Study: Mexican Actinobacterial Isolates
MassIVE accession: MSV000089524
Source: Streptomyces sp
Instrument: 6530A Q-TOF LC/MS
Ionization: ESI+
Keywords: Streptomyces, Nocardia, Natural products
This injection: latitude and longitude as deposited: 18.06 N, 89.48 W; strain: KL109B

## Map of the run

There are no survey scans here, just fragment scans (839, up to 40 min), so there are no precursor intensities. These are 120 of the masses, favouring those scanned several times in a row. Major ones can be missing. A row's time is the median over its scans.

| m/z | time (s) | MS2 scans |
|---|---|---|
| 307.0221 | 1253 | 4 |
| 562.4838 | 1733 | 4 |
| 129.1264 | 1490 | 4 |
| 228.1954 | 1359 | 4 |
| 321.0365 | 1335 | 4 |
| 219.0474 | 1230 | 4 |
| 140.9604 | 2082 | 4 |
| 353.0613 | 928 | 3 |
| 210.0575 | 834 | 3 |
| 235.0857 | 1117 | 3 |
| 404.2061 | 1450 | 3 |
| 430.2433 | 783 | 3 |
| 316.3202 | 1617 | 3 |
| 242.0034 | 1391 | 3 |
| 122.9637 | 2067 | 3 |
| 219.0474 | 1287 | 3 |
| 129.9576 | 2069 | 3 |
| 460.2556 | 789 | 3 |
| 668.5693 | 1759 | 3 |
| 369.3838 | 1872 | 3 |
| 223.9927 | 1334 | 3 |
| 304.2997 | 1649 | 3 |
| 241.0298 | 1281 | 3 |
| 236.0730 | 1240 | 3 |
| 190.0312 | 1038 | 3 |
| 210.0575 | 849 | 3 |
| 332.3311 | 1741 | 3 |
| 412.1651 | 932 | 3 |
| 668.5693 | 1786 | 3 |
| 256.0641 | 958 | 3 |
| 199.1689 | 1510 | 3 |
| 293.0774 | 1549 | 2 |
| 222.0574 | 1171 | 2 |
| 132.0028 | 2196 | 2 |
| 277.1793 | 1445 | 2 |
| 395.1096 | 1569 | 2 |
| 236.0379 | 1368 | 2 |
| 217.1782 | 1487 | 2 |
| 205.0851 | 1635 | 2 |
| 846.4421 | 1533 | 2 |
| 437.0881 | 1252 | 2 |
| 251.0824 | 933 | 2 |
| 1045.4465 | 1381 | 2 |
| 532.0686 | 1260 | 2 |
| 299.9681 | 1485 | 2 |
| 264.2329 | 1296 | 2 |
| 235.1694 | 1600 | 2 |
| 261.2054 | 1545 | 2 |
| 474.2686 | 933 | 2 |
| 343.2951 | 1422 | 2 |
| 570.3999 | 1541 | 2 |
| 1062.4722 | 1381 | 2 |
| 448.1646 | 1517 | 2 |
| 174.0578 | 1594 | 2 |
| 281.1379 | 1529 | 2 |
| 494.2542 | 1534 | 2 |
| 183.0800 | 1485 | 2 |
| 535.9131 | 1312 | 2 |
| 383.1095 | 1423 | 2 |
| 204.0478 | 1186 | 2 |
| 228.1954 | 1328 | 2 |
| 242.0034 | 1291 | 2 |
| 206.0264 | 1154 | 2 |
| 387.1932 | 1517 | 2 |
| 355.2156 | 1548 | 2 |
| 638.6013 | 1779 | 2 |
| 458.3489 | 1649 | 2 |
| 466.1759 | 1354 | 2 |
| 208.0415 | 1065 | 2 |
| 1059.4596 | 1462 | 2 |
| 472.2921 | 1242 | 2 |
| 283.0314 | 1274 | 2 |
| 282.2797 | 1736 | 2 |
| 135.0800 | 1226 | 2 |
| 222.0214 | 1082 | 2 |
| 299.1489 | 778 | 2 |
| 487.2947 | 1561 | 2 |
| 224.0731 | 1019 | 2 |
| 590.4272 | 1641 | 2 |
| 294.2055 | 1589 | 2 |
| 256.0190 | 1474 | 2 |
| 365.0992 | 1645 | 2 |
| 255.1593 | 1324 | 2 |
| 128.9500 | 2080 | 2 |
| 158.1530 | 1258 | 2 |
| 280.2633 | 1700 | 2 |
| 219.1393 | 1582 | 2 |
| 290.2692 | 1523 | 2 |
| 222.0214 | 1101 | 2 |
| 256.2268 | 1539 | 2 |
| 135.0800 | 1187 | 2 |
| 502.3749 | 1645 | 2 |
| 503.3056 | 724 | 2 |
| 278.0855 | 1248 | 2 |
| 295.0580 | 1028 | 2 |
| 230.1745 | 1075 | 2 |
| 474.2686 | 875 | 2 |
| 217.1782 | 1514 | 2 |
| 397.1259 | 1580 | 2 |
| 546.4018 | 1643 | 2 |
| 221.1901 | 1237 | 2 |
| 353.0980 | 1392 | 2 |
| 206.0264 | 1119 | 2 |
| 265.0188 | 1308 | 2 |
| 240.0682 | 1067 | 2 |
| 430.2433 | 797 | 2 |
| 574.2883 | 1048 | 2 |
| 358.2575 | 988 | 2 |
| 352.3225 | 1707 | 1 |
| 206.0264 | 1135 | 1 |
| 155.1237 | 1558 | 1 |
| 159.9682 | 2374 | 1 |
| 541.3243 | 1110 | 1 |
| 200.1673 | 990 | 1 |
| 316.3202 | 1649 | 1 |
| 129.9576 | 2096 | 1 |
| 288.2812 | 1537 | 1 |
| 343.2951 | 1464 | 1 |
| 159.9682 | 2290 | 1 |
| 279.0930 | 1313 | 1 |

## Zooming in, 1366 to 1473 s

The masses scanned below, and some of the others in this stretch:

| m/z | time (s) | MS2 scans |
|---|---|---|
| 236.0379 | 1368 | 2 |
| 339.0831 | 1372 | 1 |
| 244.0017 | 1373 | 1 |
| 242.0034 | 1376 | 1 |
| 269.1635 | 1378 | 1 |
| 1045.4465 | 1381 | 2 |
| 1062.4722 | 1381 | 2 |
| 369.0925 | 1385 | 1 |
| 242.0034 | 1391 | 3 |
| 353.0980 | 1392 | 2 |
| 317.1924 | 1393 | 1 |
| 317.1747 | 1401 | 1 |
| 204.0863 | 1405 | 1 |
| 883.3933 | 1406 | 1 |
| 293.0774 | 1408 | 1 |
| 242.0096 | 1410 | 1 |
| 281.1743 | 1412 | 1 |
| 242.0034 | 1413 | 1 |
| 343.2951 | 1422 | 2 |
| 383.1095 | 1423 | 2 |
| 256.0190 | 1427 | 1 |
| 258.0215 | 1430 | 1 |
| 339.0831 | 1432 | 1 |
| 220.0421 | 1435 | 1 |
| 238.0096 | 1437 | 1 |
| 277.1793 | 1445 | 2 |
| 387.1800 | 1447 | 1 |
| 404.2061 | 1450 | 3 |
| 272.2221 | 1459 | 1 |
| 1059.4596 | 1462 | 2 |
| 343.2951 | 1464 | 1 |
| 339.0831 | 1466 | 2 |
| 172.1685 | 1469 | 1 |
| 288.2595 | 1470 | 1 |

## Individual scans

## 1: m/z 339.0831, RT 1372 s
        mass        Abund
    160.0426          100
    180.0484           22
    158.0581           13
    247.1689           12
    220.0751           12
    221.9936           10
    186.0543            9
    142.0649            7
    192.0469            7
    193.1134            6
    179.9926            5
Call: [M+H]+ of C15H18N2O3S2; probably Pyochelin Methyl Ester, COC(=O)C1CSC(C2CSC(c3ccccc3O)=N2)N1C or a near isomer.
Chance of each structure for C15H18N2O3S2 [M+H]+: Pyochelin Methyl Ester, COC(=O)C1CSC(C2CSC(c3ccccc3O)=N2)N1C, p=0.14; Thiazostatin B, CN1C(C2CSC(c3ccccc3O)=N2)SCC1(C)C(=O)O, p=0.14; something else, p=0.72
Peak assignments: 142.0649 C10H8N+; 158.0581 C10H8NO+; 160.0426 C6H10NO2S+; 179.9926 C8H6NS2+; 180.0484 C9H10NOS+; 186.0543 C11H8NO2+; 192.0469 C10H10NOS+; 220.0751 C15H10NO+

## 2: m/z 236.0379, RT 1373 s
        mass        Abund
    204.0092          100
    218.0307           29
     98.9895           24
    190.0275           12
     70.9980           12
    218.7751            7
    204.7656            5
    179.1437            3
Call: Precursor loses CH4O to 204.0092. Candidate ion formulas, none certain: C11H10NO3S+ 0.48. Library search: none.

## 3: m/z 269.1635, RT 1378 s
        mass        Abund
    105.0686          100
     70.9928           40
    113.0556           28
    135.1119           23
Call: Tentatively 1,3-Diphenethylurea, O=C(NCCc1ccccc1)NCCc1ccccc1 or a related isomer (C17H20N2O, [M+H]+). Likely class: Benzene and substituted derivatives. This scan alone may not settle the call.
Chance of each structure for C17H20N2O [M+H]+: 1,3-Diphenethylurea, O=C(NCCc1ccccc1)NCCc1ccccc1, p=0.44; something else, p=0.56
Peak assignments: 105.0686 C8H9+

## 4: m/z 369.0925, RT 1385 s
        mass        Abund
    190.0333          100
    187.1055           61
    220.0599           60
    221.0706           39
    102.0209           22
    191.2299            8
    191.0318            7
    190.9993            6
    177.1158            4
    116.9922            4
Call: Candidate ion formulas, none certain: C15H17N2O9+ 0.42. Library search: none.

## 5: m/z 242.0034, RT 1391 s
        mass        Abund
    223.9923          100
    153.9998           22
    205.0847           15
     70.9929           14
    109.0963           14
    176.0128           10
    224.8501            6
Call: C10H9ClNO2S+; most likely C10H8ClNO2S as [M+H]+. No structure assigned. This scan alone may not settle the call.
Peak assignments: 223.9923 C10H7ClNOS+ (H2O lost)

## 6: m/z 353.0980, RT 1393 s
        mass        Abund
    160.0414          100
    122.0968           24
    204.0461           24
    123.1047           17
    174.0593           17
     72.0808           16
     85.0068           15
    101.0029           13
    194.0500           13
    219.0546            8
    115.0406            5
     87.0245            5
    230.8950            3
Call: C16H21N2O3S2+; most likely C16H20N2O3S2 as [M+H]+. No structure assigned. This scan alone may not settle the call.
Chance of each structure for C16H20N2O3S2 [M+H]+: Watasemycin B, CC1SC(c2ccccc2O)=NC1C1SCC(C)(C(=O)O)N1C, p=0.36; something else, p=0.64
Peak assignments: 72.0808 C4H10N+; 115.0406 C5H7O3+; 122.0968 C8H12N+; 160.0414 C6H10NO2S+; 174.0593 C7H12NO2S+; 204.0461 C11H10NOS+

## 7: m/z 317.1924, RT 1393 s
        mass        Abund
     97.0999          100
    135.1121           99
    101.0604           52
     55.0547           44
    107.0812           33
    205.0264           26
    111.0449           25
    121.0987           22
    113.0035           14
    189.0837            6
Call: By mass alone: 97.0999 C7H13+, 55.0547 C4H7+. No confident formula. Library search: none.

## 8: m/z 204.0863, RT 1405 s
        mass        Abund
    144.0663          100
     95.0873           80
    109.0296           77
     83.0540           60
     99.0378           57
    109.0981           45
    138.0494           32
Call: Composition C8H14NO5+; not identified further. This scan alone may not settle the call. Much of the strong signal is not assigned to this ion.

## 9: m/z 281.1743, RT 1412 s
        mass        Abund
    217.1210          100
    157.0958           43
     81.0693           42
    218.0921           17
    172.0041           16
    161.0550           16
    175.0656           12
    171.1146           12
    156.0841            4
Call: Ion formula probably C14H26NaO4+. This ion alone may not settle the call.
Peak assignments: 81.0693 C6H9+

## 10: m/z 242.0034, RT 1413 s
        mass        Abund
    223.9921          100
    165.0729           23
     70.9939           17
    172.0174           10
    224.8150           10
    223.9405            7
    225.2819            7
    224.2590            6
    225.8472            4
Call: Precursor loses H2O to 223.9921. Candidate ion formulas, none certain: C9H9NO3PS+ 0.53; C10H9ClNO2S+ 0.46. Top candidate: [M+H]+ of C9H8NO3PS. If C9H9NO3PS+: fragment formulas: 172.0174 C6H7NO3P+, 70.9939 C3H3S+. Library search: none.

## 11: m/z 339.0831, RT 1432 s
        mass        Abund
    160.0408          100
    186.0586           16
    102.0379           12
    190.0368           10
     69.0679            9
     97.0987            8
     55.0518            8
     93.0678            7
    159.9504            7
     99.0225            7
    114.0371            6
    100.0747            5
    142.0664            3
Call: By mass alone: 69.0679 C5H9+. Candidate ion formulas, none certain: C15H19N2O3S2+ 0.22. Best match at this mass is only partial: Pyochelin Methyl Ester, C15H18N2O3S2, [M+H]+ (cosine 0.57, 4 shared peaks).

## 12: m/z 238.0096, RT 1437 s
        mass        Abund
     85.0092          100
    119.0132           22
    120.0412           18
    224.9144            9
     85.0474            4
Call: Candidate ion formulas, none certain: C4H10NNaO7P+ 0.35. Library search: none.

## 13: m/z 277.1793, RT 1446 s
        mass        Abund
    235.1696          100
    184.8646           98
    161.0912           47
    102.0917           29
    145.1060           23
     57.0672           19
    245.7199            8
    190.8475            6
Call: Composition C17H25O3+; not identified further. This scan alone may not settle the call. Much of the strong signal is not assigned to this ion.

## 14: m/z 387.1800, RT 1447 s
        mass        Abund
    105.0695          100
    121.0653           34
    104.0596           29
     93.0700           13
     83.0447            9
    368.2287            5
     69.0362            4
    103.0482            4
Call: C22H27O6+; most likely C22H26O6 as [M+H]+. No structure assigned.
Chance of each structure for C22H26O6 [M+H]+: Cc1ccc(C2OC3COC(c4ccc(C)cc4)OC3C(C(O)CO)O2)cc1, p=0.51; Cc1ccc(C2OCC(C3OC(c4ccc(C)cc4)OC3C(O)CO)O2)cc1, p=0.05; Cc1ccc(C2OCC(C(O)C(O)C3COC(c4ccc(C)cc4)O3)O2)cc1, p=0.04; something else, p=0.40
Peak assignments: 93.0700 C7H9+; 105.0695 C8H9+; 121.0653 C8H9O+

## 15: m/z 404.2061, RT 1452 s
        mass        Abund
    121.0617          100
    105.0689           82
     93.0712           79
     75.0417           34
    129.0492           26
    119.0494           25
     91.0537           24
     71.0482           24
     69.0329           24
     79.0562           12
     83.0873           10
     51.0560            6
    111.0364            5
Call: Comes out with scan 14, and the two masses fit one molecule, C22H26O6, as [M+H]+ there and [M+NH4]+ here. So this ion is probably C22H30NO6+.
Chance of each structure for C22H26O6 [M+NH4]+: Cc1ccc(C2OC3COC(c4ccc(C)cc4)OC3C(C(O)CO)O2)cc1, p=0.46; Cc1ccc(C2OCC(C(O)C(O)C3COC(c4ccc(C)cc4)O3)O2)cc1, p=0.08; Cc1ccccc1C1OC2COC(c3ccccc3C)OC2C(C(O)CO)O1, p=0.05; Cc1ccc(C2OCC(C3OC(c4ccc(C)cc4)OC3C(O)CO)O2)cc1, p=0.05; something else, p=0.36
Peak assignments: 69.0329 C4H5O+; 71.0482 C4H7O+; 91.0537 C7H7+; 93.0712 C7H9+; 105.0689 C8H9+; 119.0494 C8H7O+

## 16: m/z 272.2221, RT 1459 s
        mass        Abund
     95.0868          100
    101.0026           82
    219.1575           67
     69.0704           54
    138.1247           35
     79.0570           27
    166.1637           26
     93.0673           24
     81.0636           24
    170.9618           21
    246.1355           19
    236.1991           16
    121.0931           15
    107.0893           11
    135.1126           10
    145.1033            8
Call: Ion formula probably C15H30NO3+. Much of the strong signal is not assigned to this ion.

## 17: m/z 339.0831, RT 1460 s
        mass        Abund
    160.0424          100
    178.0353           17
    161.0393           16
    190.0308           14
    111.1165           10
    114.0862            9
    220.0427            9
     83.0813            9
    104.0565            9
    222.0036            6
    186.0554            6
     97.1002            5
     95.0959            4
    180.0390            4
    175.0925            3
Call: [M+H]+ of C15H18N2O3S2; probably Pyochelin Methyl Ester, COC(=O)C1CSC(C2CSC(c3ccccc3O)=N2)N1C or a near isomer. This scan alone may not settle the call.
Chance of each structure for C15H18N2O3S2 [M+H]+: Pyochelin Methyl Ester, COC(=O)C1CSC(C2CSC(c3ccccc3O)=N2)N1C, p=0.24; Thiazostatin B, CN1C(C2CSC(c3ccccc3O)=N2)SCC1(C)C(=O)O, p=0.16; something else, p=0.60
Peak assignments: 97.1002 C7H13+; 111.1165 C8H15+; 160.0424 C6H10NO2S+; 178.0353 C6H12NOS2+; 186.0554 C11H8NO2+; 190.0308 C10H8NOS+; 220.0427 C11H10NO2S+; 222.0036 C10H8NOS2+

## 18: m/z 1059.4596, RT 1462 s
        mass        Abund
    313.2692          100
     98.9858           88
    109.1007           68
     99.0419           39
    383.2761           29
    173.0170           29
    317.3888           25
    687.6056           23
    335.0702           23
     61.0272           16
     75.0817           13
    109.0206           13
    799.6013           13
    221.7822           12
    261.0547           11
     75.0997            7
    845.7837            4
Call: By mass alone: 75.0817 C4H11O+, 61.0272 C2H5O2+. No confident formula. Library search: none.

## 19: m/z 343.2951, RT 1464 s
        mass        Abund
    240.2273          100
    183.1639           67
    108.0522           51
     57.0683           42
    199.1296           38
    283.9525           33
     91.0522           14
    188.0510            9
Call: Ion formula probably C19H39N2O3+. Much of the strong signal is not assigned to this ion.

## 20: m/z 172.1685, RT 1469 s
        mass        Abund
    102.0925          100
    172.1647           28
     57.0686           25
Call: C10H22NO+; most likely C10H21NO as [M+H]+. No structure assigned. This scan alone may not settle the call.
Chance of each structure for C10H21NO [M+H]+: Decanamide, CCCCCCCCCC(N)=O, p=0.42; something else, p=0.58
Peak assignments: 57.0686 C4H9+; 102.0925 C5H12NO+ (C5H10 lost)

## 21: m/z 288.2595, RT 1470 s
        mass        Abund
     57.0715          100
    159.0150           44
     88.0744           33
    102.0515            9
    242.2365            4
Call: By mass alone: 88.0744 C4H10NO+, 57.0715 C4H9+. No confident formula. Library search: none.

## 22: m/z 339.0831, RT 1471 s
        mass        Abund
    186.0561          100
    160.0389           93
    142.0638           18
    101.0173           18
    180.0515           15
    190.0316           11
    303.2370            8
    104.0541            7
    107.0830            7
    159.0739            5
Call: Tentatively Pyochelin Methyl Ester, COC(=O)C1CSC(C2CSC(c3ccccc3O)=N2)N1C or a related isomer (C15H18N2O3S2, [M+H]+). This scan alone may not settle the call.
Chance of each structure for C15H18N2O3S2 [M+H]+: Pyochelin Methyl Ester, COC(=O)C1CSC(C2CSC(c3ccccc3O)=N2)N1C, p=0.19; Thiazostatin B, CN1C(C2CSC(c3ccccc3O)=N2)SCC1(C)C(=O)O, p=0.12; something else, p=0.69
Peak assignments: 101.0173 C3H5N2S+; 104.0541 C4H10NS+; 107.0830 C3H11N2O2+; 142.0638 C10H8N+; 160.0389 C9H6NO2+; 180.0515 C6H14NOS2+; 190.0316 C10H8NOS+

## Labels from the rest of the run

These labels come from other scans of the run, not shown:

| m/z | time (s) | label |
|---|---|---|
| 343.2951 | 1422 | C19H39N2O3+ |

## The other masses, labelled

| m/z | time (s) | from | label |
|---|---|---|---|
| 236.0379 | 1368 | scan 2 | unknown |
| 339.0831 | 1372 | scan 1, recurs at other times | likely Pyochelin Methyl Ester or an isomer, C15H18N2O3S2 [M+H]+ (perhaps background, or a peak's tail) |
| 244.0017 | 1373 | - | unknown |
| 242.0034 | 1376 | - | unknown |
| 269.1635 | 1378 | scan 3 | tentatively 1,3-Diphenethylurea or an isomer, C17H20N2O [M+H]+ |
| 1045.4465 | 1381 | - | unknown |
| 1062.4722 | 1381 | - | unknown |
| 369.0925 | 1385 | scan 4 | unknown |
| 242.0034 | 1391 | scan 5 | probably C10H8ClNO2S [M+H]+ |
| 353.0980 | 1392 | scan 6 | probably C16H20N2O3S2 [M+H]+ |
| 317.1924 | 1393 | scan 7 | unknown |
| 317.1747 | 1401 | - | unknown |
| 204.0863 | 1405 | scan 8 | probably C8H14NO5+ (the spectrum may be mixed) |
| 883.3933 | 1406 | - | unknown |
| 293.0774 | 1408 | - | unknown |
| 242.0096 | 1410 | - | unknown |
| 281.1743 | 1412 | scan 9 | tentatively C14H26NaO4+ |
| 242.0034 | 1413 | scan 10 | unknown |
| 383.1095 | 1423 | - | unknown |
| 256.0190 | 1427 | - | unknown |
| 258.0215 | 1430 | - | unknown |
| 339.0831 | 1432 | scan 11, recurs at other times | unknown (perhaps background, or a peak's tail) |
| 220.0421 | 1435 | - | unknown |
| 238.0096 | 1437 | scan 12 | unknown |
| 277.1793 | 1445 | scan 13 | probably C17H25O3+ (the spectrum may be mixed) |
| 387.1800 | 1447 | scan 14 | probably C22H26O6 [M+H]+ |
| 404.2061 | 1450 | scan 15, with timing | probably [M+NH4]+ of the molecule that gives 387.1800 (C22H26O6) |
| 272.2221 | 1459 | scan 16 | tentatively C15H30NO3+ (the spectrum may be mixed) |
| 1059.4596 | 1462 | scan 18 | unknown |
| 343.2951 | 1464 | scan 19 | tentatively C19H39N2O3+ (the spectrum may be mixed) |
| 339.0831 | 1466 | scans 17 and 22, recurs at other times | likely Pyochelin Methyl Ester or an isomer, C15H18N2O3S2 [M+H]+ (perhaps background, or a peak's tail) |
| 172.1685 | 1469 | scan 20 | probably C10H21NO [M+H]+ |
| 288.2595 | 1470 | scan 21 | unknown |

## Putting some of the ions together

- At 1447 s, 2 masses probably come from one molecule, C22H26O6: 387.1800 [M+H]+ and 404.2061 [M+NH4]+.